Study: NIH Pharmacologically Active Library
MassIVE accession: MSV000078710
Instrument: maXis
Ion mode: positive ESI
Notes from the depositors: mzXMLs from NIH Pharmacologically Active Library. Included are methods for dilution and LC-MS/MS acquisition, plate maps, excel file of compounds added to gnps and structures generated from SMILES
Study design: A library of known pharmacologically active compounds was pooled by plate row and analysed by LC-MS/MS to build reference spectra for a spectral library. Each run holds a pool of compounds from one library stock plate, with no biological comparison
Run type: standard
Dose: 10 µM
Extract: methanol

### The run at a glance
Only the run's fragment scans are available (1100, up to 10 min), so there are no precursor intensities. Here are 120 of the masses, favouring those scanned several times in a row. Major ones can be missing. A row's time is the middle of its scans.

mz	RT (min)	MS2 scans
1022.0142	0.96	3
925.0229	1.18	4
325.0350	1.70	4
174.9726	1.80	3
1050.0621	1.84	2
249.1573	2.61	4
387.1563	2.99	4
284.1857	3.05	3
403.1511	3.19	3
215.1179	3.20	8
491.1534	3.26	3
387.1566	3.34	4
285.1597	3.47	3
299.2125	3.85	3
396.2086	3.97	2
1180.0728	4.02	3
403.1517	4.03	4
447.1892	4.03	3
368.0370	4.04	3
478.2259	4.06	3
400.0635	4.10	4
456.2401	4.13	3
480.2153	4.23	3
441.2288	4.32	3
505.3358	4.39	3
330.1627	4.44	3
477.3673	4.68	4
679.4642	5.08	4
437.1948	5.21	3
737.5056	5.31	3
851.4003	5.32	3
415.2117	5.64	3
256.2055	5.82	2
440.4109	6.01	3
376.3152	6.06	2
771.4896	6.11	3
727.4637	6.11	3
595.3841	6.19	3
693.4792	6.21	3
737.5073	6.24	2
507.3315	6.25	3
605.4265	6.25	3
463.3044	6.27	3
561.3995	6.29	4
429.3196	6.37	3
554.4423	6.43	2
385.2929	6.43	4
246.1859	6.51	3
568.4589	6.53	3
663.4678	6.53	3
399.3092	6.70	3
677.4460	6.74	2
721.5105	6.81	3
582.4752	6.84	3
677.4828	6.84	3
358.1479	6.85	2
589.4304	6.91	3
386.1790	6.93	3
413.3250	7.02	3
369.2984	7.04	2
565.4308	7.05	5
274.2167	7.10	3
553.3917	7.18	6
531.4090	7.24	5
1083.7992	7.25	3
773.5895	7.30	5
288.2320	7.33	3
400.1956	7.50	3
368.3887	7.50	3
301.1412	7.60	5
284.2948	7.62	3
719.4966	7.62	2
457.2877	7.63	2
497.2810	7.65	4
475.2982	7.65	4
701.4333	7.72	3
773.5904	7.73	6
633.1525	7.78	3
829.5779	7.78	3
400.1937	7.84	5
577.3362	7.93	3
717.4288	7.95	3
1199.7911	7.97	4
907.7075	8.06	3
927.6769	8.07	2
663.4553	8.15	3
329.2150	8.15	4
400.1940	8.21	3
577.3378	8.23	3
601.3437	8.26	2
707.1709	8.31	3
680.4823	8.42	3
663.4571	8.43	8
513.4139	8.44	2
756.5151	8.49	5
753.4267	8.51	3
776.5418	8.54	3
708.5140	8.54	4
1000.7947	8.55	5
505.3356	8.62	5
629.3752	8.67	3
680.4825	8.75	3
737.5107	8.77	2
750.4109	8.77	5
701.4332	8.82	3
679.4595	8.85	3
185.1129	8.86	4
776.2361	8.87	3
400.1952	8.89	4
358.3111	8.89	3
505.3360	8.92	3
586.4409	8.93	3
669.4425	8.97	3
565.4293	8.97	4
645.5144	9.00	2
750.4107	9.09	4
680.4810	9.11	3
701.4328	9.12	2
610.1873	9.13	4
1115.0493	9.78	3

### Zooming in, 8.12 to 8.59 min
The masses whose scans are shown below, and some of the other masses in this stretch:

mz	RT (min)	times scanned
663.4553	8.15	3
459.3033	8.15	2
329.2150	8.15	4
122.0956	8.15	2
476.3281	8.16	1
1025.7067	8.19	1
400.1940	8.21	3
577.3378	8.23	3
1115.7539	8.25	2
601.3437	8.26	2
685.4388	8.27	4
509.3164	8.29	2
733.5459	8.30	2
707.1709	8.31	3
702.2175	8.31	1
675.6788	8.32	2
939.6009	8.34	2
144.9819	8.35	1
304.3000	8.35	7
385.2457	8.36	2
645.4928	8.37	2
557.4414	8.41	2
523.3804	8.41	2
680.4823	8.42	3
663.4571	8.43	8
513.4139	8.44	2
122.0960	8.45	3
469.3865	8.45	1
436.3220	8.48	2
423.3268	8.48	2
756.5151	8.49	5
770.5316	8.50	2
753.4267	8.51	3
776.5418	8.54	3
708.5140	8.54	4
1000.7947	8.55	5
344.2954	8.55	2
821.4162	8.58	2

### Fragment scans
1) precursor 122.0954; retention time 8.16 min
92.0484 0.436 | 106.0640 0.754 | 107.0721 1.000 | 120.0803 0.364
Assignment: C8H12N+; most likely C8H11N as [M+H]+. No structure assigned. Confidence 0.93.
Chance of each structure for C8H11N [M+H]+:
  2,4,6-Trimethylpyridine, Cc1cc(C)nc(C)c1: 0.38
  2,3,6-trimethylpyridine, Cc1ccc(C)c(C)n1: 0.04
  something else: 0.58
Peak formulas, by exact mass:
  m/z 92.0484 C6H6N+ (loss of C2H6)
  m/z 106.0640 C7H8N+ (loss of CH4)

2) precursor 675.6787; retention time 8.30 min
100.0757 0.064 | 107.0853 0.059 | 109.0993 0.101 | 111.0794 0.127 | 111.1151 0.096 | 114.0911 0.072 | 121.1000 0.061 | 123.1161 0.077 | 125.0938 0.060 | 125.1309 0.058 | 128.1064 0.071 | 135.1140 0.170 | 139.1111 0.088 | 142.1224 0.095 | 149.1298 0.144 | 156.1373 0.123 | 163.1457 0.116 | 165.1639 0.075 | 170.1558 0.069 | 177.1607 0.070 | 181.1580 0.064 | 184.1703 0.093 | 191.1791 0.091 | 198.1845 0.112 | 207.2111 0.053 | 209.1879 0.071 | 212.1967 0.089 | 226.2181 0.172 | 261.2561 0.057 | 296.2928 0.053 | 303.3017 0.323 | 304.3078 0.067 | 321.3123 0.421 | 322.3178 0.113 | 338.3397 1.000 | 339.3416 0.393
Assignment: The ion is C44H87N2O2+. Confidence 0.97.
Peak formulas, by exact mass:
  m/z 100.0757 C5H10NO+
  m/z 107.0853 C8H11+
  m/z 109.0993 C8H13+
  m/z 111.0794 C7H11O+
  m/z 111.1151 C8H15+
  m/z 114.0911 C6H12NO+
  m/z 121.1000 C9H13+
  m/z 123.1161 C9H15+
  m/z 125.1309 C9H17+
  m/z 128.1064 C7H14NO+
  m/z 135.1140 C5H15N2O2+
  m/z 139.1111 C9H15O+
  m/z 142.1224 C8H16NO+
  m/z 149.1298 C6H17N2O2+
  m/z 156.1373 C9H18NO+
  m/z 163.1457 C12H19+
  m/z 165.1639 C12H21+
  m/z 177.1607 C8H21N2O2+
  m/z 181.1580 C12H21O+
  m/z 184.1703 C11H22NO+
  m/z 191.1791 C14H23+
  m/z 198.1845 C12H24NO+
  m/z 207.2111 C15H27+
  m/z 209.1879 C14H25O+
  m/z 226.2181 C14H28NO+
  m/z 261.2561 C19H33+
  m/z 296.2928 C19H38NO+
  m/z 321.3123 C22H41O+
  m/z 338.3397 C22H44NO+

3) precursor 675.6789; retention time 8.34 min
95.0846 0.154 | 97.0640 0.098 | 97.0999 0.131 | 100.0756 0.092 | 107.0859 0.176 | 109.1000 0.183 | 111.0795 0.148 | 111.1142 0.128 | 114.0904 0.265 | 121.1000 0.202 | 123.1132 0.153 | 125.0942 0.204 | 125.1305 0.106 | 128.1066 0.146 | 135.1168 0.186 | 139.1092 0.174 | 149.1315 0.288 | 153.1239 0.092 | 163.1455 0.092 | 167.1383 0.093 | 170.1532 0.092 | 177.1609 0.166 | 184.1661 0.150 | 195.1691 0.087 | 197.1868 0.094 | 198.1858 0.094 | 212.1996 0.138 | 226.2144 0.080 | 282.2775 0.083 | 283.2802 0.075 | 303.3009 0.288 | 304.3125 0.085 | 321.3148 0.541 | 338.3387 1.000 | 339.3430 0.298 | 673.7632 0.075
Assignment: The ion is C44H87N2O2+. Confidence 0.97.
Peak formulas, by exact mass:
  m/z 95.0846 C7H11+
  m/z 97.0640 C6H9O+
  m/z 97.0999 C7H13+
  m/z 100.0756 C5H10NO+
  m/z 107.0859 C8H11+
  m/z 109.1000 C8H13+
  m/z 111.0795 C7H11O+
  m/z 114.0904 C6H12NO+
  m/z 121.1000 C9H13+
  m/z 125.0942 C8H13O+
  m/z 125.1305 C9H17+
  m/z 128.1066 C7H14NO+
  m/z 135.1168 C10H15+
  m/z 149.1315 C11H17+
  m/z 163.1455 C7H19N2O2+
  m/z 170.1532 C10H20NO+
  m/z 177.1609 C8H21N2O2+
  m/z 198.1858 C12H24NO+
  m/z 212.1996 C13H26NO+
  m/z 226.2144 C14H28NO+
  m/z 282.2775 C18H36NO+
  m/z 321.3148 C22H41O+
  m/z 338.3387 C22H44NO+

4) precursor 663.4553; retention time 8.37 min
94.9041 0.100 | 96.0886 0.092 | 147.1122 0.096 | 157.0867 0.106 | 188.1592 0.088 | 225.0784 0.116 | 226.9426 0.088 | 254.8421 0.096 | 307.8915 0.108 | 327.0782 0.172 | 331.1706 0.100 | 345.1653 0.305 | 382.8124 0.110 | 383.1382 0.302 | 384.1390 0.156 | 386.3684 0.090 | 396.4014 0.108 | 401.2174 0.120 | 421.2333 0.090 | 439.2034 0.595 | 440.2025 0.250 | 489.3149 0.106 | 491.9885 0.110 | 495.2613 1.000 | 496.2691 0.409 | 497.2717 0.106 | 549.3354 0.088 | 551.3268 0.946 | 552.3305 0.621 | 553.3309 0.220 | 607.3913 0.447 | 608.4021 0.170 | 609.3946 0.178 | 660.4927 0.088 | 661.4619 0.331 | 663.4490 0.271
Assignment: [M+H]+ of C42H63O4P, probably Tris(2,4-di-tert-butylphenyl)phosphate, CC(C)(C)c1ccc(OP(=O)(Oc2ccc(C(C)(C)C)cc2C(C)(C)C)Oc2ccc(C(C)(C)C)cc2C(C)(C)C)c(C(C)(C)C)c1. Confidence 0.79.
Chance of each structure for C42H63O4P [M+H]+:
  Tris(2,4-di-tert-butylphenyl)phosphate, CC(C)(C)c1ccc(OP(=O)(Oc2ccc(C(C)(C)C)cc2C(C)(C)C)Oc2ccc(C(C)(C)C)cc2C(C)(C)C)c(C(C)(C)C)c1: 0.79
  something else: 0.21
Peak formulas, by exact mass:
  m/z 345.1653 C27H21+
  m/z 383.1382 C22H24O4P+
  m/z 439.2034 C26H32O4P+
  m/z 489.3149 C29H46O4P+ (loss of C13H18)
  m/z 495.2613 C30H40O4P+ (loss of C12H24)
  m/z 551.3268 C34H48O4P+ (loss of C8H16)
  m/z 607.3913 C38H56O4P+ (loss of C4H8)
  m/z 663.4490 precursor

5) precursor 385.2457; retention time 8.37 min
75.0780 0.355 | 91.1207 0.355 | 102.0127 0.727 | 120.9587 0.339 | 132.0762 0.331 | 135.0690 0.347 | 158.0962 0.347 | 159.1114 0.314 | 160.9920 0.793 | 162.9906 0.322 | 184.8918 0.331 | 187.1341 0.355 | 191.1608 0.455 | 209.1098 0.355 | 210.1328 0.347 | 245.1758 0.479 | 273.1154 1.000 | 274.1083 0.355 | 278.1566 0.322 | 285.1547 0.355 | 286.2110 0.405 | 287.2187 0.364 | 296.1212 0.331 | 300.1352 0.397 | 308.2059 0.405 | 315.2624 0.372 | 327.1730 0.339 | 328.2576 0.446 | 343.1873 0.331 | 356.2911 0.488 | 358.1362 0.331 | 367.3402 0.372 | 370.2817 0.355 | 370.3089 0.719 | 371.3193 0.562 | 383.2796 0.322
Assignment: Best ion formula, uncertain: C19H37N4S2+. This scan alone may not settle the call. Some main peaks are unassigned, so the spectrum may be mixed.

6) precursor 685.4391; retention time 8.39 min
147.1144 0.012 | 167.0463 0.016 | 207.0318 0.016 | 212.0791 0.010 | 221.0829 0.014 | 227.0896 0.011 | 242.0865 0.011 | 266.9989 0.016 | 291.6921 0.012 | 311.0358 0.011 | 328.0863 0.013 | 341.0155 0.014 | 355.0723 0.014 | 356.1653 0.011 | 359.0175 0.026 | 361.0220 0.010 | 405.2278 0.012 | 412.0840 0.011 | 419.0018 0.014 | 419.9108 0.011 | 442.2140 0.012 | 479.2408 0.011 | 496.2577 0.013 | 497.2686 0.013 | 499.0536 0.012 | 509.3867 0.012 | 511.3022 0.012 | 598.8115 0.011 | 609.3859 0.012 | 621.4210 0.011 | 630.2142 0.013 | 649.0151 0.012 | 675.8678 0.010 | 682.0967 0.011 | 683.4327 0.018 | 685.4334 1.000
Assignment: Best ion formula, uncertain: C42H63NaO4P+. This ion alone may not settle the call.

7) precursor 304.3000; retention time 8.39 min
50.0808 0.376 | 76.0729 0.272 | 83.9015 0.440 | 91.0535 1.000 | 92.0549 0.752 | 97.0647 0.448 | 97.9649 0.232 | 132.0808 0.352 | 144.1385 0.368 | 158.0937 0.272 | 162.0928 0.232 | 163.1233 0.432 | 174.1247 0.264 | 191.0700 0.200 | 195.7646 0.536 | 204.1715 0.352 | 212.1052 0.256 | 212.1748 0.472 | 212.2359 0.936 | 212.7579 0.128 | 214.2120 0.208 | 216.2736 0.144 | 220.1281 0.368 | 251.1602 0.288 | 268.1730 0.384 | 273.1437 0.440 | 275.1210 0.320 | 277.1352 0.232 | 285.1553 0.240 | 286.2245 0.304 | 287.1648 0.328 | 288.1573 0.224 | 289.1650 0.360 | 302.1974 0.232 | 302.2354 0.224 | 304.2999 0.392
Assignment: Tentatively Benzododecinium, CCCCCCCCCCCC[N+](C)(C)Cc1ccccc1 or a related isomer (C21H38N, [M]+). Some main peaks are unassigned, so the spectrum may be mixed.

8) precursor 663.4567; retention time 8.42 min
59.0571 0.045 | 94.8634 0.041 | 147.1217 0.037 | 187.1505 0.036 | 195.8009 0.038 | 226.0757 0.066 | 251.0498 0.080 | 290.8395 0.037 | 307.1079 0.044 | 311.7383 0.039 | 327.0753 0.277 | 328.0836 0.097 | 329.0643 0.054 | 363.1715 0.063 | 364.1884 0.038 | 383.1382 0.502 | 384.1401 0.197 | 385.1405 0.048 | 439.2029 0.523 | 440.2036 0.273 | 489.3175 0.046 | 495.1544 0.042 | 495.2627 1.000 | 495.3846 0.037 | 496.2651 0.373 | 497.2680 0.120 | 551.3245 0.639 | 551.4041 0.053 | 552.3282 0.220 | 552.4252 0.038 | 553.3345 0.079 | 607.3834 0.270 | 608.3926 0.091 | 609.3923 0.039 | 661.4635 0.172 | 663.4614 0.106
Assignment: [M+H]+ of C42H63O4P, probably Tris(2,4-di-tert-butylphenyl)phosphate, CC(C)(C)c1ccc(OP(=O)(Oc2ccc(C(C)(C)C)cc2C(C)(C)C)Oc2ccc(C(C)(C)C)cc2C(C)(C)C)c(C(C)(C)C)c1. Confidence 0.84.
Chance of each structure for C42H63O4P [M+H]+:
  Tris(2,4-di-tert-butylphenyl)phosphate, CC(C)(C)c1ccc(OP(=O)(Oc2ccc(C(C)(C)C)cc2C(C)(C)C)Oc2ccc(C(C)(C)C)cc2C(C)(C)C)c(C(C)(C)C)c1: 0.84
  something else: 0.16
Peak formulas, by exact mass:
  m/z 327.0753 C18H16O4P+
  m/z 383.1382 C22H24O4P+
  m/z 439.2029 C26H32O4P+
  m/z 495.2627 C30H40O4P+ (loss of C12H24)
  m/z 551.3245 C34H48O4P+ (loss of C8H16)
  m/z 607.3834 C38H56O4P+ (loss of C4H8)

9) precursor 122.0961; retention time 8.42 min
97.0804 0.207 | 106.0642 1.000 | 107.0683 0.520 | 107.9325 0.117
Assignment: C8H12N+; most likely C8H11N as [M+H]+. No structure assigned. Confidence 0.90.
Chance of each structure for C8H11N [M+H]+:
  N,N-Dimethylaniline, CN(C)c1ccccc1: 0.49
  2,4,6-Trimethylpyridine, Cc1cc(C)nc(C)c1: 0.10
  2-methylhepta-1,4,6-trien-3-imine, C=CC=CC(=N)C(=C)C: 0.04
  something else: 0.37
Peak formulas, by exact mass:
  m/z 106.0642 C7H8N+ (loss of CH4)

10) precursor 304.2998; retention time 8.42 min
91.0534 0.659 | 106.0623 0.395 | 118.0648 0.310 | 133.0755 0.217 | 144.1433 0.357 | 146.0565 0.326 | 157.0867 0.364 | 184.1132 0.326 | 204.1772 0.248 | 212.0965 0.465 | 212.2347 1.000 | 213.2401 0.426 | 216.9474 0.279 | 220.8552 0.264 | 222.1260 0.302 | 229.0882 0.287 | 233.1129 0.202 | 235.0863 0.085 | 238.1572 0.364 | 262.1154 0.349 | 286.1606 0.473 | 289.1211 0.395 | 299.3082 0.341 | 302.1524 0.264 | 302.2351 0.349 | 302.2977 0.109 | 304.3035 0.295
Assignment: Tentatively Benzododecinium, CCCCCCCCCCCC[N+](C)(C)Cc1ccccc1 or a related isomer (C21H38N, [M]+). Some main peaks are unassigned, so the spectrum may be mixed.

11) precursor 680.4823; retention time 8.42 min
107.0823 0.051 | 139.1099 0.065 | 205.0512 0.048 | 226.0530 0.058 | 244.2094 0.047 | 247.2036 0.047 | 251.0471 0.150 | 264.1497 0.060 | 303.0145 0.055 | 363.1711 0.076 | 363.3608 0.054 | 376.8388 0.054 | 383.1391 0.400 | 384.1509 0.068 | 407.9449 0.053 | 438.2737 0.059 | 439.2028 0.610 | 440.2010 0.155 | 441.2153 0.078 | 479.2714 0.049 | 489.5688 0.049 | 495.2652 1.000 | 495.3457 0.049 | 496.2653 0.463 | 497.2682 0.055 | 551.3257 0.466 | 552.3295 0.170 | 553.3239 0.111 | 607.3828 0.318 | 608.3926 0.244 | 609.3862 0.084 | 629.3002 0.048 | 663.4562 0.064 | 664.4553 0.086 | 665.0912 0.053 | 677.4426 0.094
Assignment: Elutes with scan 4, and together they fit one molecule, C42H63O4P, as [M+H]+ there and [M+NH4]+ here. The ion is then C42H67NO4P+.
Peak formulas, by exact mass:
  m/z 139.1099 C9H15O+
  m/z 247.2036 C17H27O+
  m/z 363.3608 C25H47O+
  m/z 383.1391 C22H24O4P+
  m/z 438.2737 C24H41NO4P+
  m/z 439.2028 C26H32O4P+
  m/z 440.2010 C25H31NO4P+
  m/z 441.2153 C26H34O4P+
  m/z 479.2714 C30H40O3P+
  m/z 495.2652 C30H40O4P+ (loss of C12H27N)
  m/z 496.2653 C29H39NO4P+ (loss of C13H28)
  m/z 551.3257 C34H48O4P+ (loss of C8H19N)
  m/z 607.3828 C38H56O4P+ (loss of C4H11N)
  m/z 663.4562 C42H64O4P+ (loss of NH3)

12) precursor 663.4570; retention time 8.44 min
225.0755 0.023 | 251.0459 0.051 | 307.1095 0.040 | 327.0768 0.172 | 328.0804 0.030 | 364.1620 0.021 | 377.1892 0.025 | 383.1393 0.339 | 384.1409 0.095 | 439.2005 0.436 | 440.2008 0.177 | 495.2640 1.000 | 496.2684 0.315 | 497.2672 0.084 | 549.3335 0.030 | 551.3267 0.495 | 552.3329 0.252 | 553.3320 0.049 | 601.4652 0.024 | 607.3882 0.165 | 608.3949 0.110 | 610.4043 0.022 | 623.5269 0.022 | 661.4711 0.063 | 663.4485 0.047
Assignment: Tentatively Tris(2,4-di-tert-butylphenyl)phosphate, CC(C)(C)c1ccc(OP(=O)(Oc2ccc(C(C)(C)C)cc2C(C)(C)C)Oc2ccc(C(C)(C)C)cc2C(C)(C)C)c(C(C)(C)C)c1 (C42H63O4P, [M+H]+). Confidence 0.55. Class: Organic phosphoric acids and derivatives.
Chance of each structure for C42H63O4P [M+H]+:
  Tris(2,4-di-tert-butylphenyl)phosphate, CC(C)(C)c1ccc(OP(=O)(Oc2ccc(C(C)(C)C)cc2C(C)(C)C)Oc2ccc(C(C)(C)C)cc2C(C)(C)C)c(C(C)(C)C)c1: 0.55
  something else: 0.45
Peak formulas, by exact mass:
  m/z 383.1393 C22H24O4P+
  m/z 439.2005 C26H32O4P+
  m/z 495.2640 C30H40O4P+ (loss of C12H24)
  m/z 551.3267 C34H48O4P+ (loss of C8H16)
  m/z 607.3882 C38H56O4P+ (loss of C4H8)
  m/z 663.4485 precursor

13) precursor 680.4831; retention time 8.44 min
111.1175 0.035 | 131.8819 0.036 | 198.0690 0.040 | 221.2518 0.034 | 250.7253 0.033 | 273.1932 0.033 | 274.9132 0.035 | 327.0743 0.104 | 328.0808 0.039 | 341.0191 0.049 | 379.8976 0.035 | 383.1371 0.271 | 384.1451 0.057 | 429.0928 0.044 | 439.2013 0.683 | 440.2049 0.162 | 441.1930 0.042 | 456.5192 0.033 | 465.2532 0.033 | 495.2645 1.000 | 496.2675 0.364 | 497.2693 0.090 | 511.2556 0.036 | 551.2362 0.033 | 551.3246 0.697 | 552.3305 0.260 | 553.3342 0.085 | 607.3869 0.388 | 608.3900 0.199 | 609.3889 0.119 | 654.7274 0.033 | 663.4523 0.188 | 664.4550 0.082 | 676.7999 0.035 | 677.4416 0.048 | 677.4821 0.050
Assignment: Comes out with scan 4, and the two masses fit one molecule, C42H63O4P, as [M+H]+ there and [M+NH4]+ here. [M+NH4]+ of C42H63O4P, probably Tris(2,4-di-tert-butylphenyl)phosphate, CC(C)(C)c1ccc(OP(=O)(Oc2ccc(C(C)(C)C)cc2C(C)(C)C)Oc2ccc(C(C)(C)C)cc2C(C)(C)C)c(C(C)(C)C)c1. Confidence 0.83.
Chance of each structure for C42H63O4P [M+NH4]+:
  Tris(2,4-di-tert-butylphenyl)phosphate, CC(C)(C)c1ccc(OP(=O)(Oc2ccc(C(C)(C)C)cc2C(C)(C)C)Oc2ccc(C(C)(C)C)cc2C(C)(C)C)c(C(C)(C)C)c1: 0.83
  something else: 0.17
Peak formulas, by exact mass:
  m/z 327.0743 C18H16O4P+
  m/z 383.1371 C22H24O4P+
  m/z 439.2013 C26H32O4P+
  m/z 495.2645 C30H40O4P+ (loss of C12H27N)
  m/z 551.3246 C34H48O4P+ (loss of C8H19N)
  m/z 607.3869 C38H56O4P+ (loss of C4H11N)
  m/z 608.3900 C37H55NO4P+ (loss of C5H12)
  m/z 663.4523 C42H64O4P+ (loss of NH3)

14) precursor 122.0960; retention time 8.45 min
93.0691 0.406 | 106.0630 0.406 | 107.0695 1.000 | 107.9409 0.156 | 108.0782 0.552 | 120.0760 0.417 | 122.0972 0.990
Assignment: The ion is C8H12N+. This scan alone may not settle the call. Some main peaks are unassigned, so the spectrum may be mixed.

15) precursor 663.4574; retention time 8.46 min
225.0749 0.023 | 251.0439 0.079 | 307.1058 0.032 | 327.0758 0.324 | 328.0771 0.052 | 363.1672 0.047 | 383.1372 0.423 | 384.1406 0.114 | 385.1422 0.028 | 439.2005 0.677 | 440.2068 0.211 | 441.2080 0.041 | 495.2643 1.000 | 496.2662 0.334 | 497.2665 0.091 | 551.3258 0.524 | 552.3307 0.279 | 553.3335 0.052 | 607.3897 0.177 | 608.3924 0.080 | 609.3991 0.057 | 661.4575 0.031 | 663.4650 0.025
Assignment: [M+H]+ of C42H63O4P, probably Tris(2,4-di-tert-butylphenyl)phosphate, CC(C)(C)c1ccc(OP(=O)(Oc2ccc(C(C)(C)C)cc2C(C)(C)C)Oc2ccc(C(C)(C)C)cc2C(C)(C)C)c(C(C)(C)C)c1. Confidence 0.83.
Chance of each structure for C42H63O4P [M+H]+:
  Tris(2,4-di-tert-butylphenyl)phosphate, CC(C)(C)c1ccc(OP(=O)(Oc2ccc(C(C)(C)C)cc2C(C)(C)C)Oc2ccc(C(C)(C)C)cc2C(C)(C)C)c(C(C)(C)C)c1: 0.83
  something else: 0.17
Peak formulas, by exact mass:
  m/z 251.0439 C12H12O4P+
  m/z 363.1672 C20H28O4P+
  m/z 383.1372 C22H24O4P+
  m/z 439.2005 C26H32O4P+
  m/z 495.2643 C30H40O4P+ (loss of C12H24)
  m/z 551.3258 C34H48O4P+ (loss of C8H16)
  m/z 607.3897 C38H56O4P+ (loss of C4H8)
  m/z 609.3991 C38H58O4P+ (loss of C4H6)

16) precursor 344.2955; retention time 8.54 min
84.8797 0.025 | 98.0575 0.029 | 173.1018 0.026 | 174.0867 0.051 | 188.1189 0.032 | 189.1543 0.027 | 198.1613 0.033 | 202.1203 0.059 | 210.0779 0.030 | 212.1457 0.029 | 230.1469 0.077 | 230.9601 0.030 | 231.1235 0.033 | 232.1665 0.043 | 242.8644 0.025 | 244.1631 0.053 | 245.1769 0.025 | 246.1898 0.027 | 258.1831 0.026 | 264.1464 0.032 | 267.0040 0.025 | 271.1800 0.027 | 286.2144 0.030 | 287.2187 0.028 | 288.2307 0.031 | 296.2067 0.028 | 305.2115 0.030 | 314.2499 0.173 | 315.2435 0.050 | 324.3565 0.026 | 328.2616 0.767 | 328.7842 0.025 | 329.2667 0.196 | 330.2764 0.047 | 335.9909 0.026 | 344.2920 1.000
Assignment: Best ion formula, uncertain: C23H38NO+. Confidence 0.64.
Peak formulas, by exact mass:
  m/z 202.1203 C13H16NO+ (loss of C10H22)
  m/z 232.1665 C15H22NO+ (loss of C8H16)
  m/z 288.2307 C19H30NO+ (loss of C4H8)
  m/z 314.2499 C21H32NO+ (loss of C2H6)
  m/z 328.2616 C22H34NO+ (loss of CH4)
  m/z 330.2764 C22H36NO+ (loss of CH2)
  m/z 344.2920 precursor

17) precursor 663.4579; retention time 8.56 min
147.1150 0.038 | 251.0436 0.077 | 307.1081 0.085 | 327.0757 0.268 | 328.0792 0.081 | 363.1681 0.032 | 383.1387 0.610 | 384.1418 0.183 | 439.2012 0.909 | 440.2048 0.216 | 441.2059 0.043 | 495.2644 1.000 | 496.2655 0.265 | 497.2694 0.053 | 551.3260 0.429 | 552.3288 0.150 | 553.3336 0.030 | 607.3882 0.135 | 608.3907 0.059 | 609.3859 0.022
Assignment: [M+H]+ of C42H63O4P, probably Tris(2,4-di-tert-butylphenyl)phosphate, CC(C)(C)c1ccc(OP(=O)(Oc2ccc(C(C)(C)C)cc2C(C)(C)C)Oc2ccc(C(C)(C)C)cc2C(C)(C)C)c(C(C)(C)C)c1. Confidence 0.83.
Chance of each structure for C42H63O4P [M+H]+:
  Tris(2,4-di-tert-butylphenyl)phosphate, CC(C)(C)c1ccc(OP(=O)(Oc2ccc(C(C)(C)C)cc2C(C)(C)C)Oc2ccc(C(C)(C)C)cc2C(C)(C)C)c(C(C)(C)C)c1: 0.83
  something else: 0.17
Peak formulas, by exact mass:
  m/z 251.0436 C12H12O4P+
  m/z 383.1387 C22H24O4P+
  m/z 439.2012 C26H32O4P+
  m/z 495.2644 C30H40O4P+ (loss of C12H24)
  m/z 551.3260 C34H48O4P+ (loss of C8H16)
  m/z 607.3882 C38H56O4P+ (loss of C4H8)

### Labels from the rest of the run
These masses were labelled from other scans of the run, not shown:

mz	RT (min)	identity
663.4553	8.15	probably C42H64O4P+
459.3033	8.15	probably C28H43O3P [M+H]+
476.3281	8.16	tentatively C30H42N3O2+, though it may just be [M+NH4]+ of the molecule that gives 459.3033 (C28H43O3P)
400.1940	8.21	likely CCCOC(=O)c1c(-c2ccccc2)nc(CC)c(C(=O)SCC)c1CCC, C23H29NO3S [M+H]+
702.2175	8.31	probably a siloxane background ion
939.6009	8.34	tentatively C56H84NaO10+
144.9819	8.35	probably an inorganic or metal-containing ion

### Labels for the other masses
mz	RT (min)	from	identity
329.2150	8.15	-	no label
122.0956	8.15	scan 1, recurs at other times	probably C8H11N [M+H]+ (perhaps background, or a peak's tail)
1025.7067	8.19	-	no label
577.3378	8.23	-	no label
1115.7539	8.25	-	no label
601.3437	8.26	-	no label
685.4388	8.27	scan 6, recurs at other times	tentatively C42H63NaO4P+ (perhaps background, or a peak's tail)
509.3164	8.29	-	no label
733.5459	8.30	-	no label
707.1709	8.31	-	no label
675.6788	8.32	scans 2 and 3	C44H87N2O2+
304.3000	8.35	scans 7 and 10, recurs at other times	tentatively Benzododecinium or an isomer, C21H38N [M]+ (the spectrum may be mixed), usually a lab contaminant (perhaps background, or a peak's tail)
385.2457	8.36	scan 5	tentatively C19H37N4S2+ (the spectrum may be mixed)
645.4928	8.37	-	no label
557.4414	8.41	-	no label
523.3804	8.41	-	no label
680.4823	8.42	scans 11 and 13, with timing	probably [M+NH4]+ of the molecule that gives 663.4571 (likely Tris(2,4-di-tert-butylphenyl)phosphate), usually a lab contaminant
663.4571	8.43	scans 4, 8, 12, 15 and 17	likely Tris(2,4-di-tert-butylphenyl)phosphate, C42H63O4P [M+H]+, usually a lab contaminant
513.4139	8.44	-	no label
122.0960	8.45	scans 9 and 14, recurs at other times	probably C8H11N [M+H]+ (perhaps background, or a peak's tail)
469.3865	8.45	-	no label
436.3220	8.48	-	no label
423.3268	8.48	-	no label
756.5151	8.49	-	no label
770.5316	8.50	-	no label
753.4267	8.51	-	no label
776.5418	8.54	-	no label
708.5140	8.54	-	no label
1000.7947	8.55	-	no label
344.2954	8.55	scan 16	tentatively C23H38NO+
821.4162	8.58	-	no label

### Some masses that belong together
- At 8.43 min, 2 masses probably come from one molecule, likely Tris(2,4-di-tert-butylphenyl)phosphate (C42H63O4P), usually a lab contaminant: 663.4571 [M+H]+ and 680.4823 [M+NH4]+.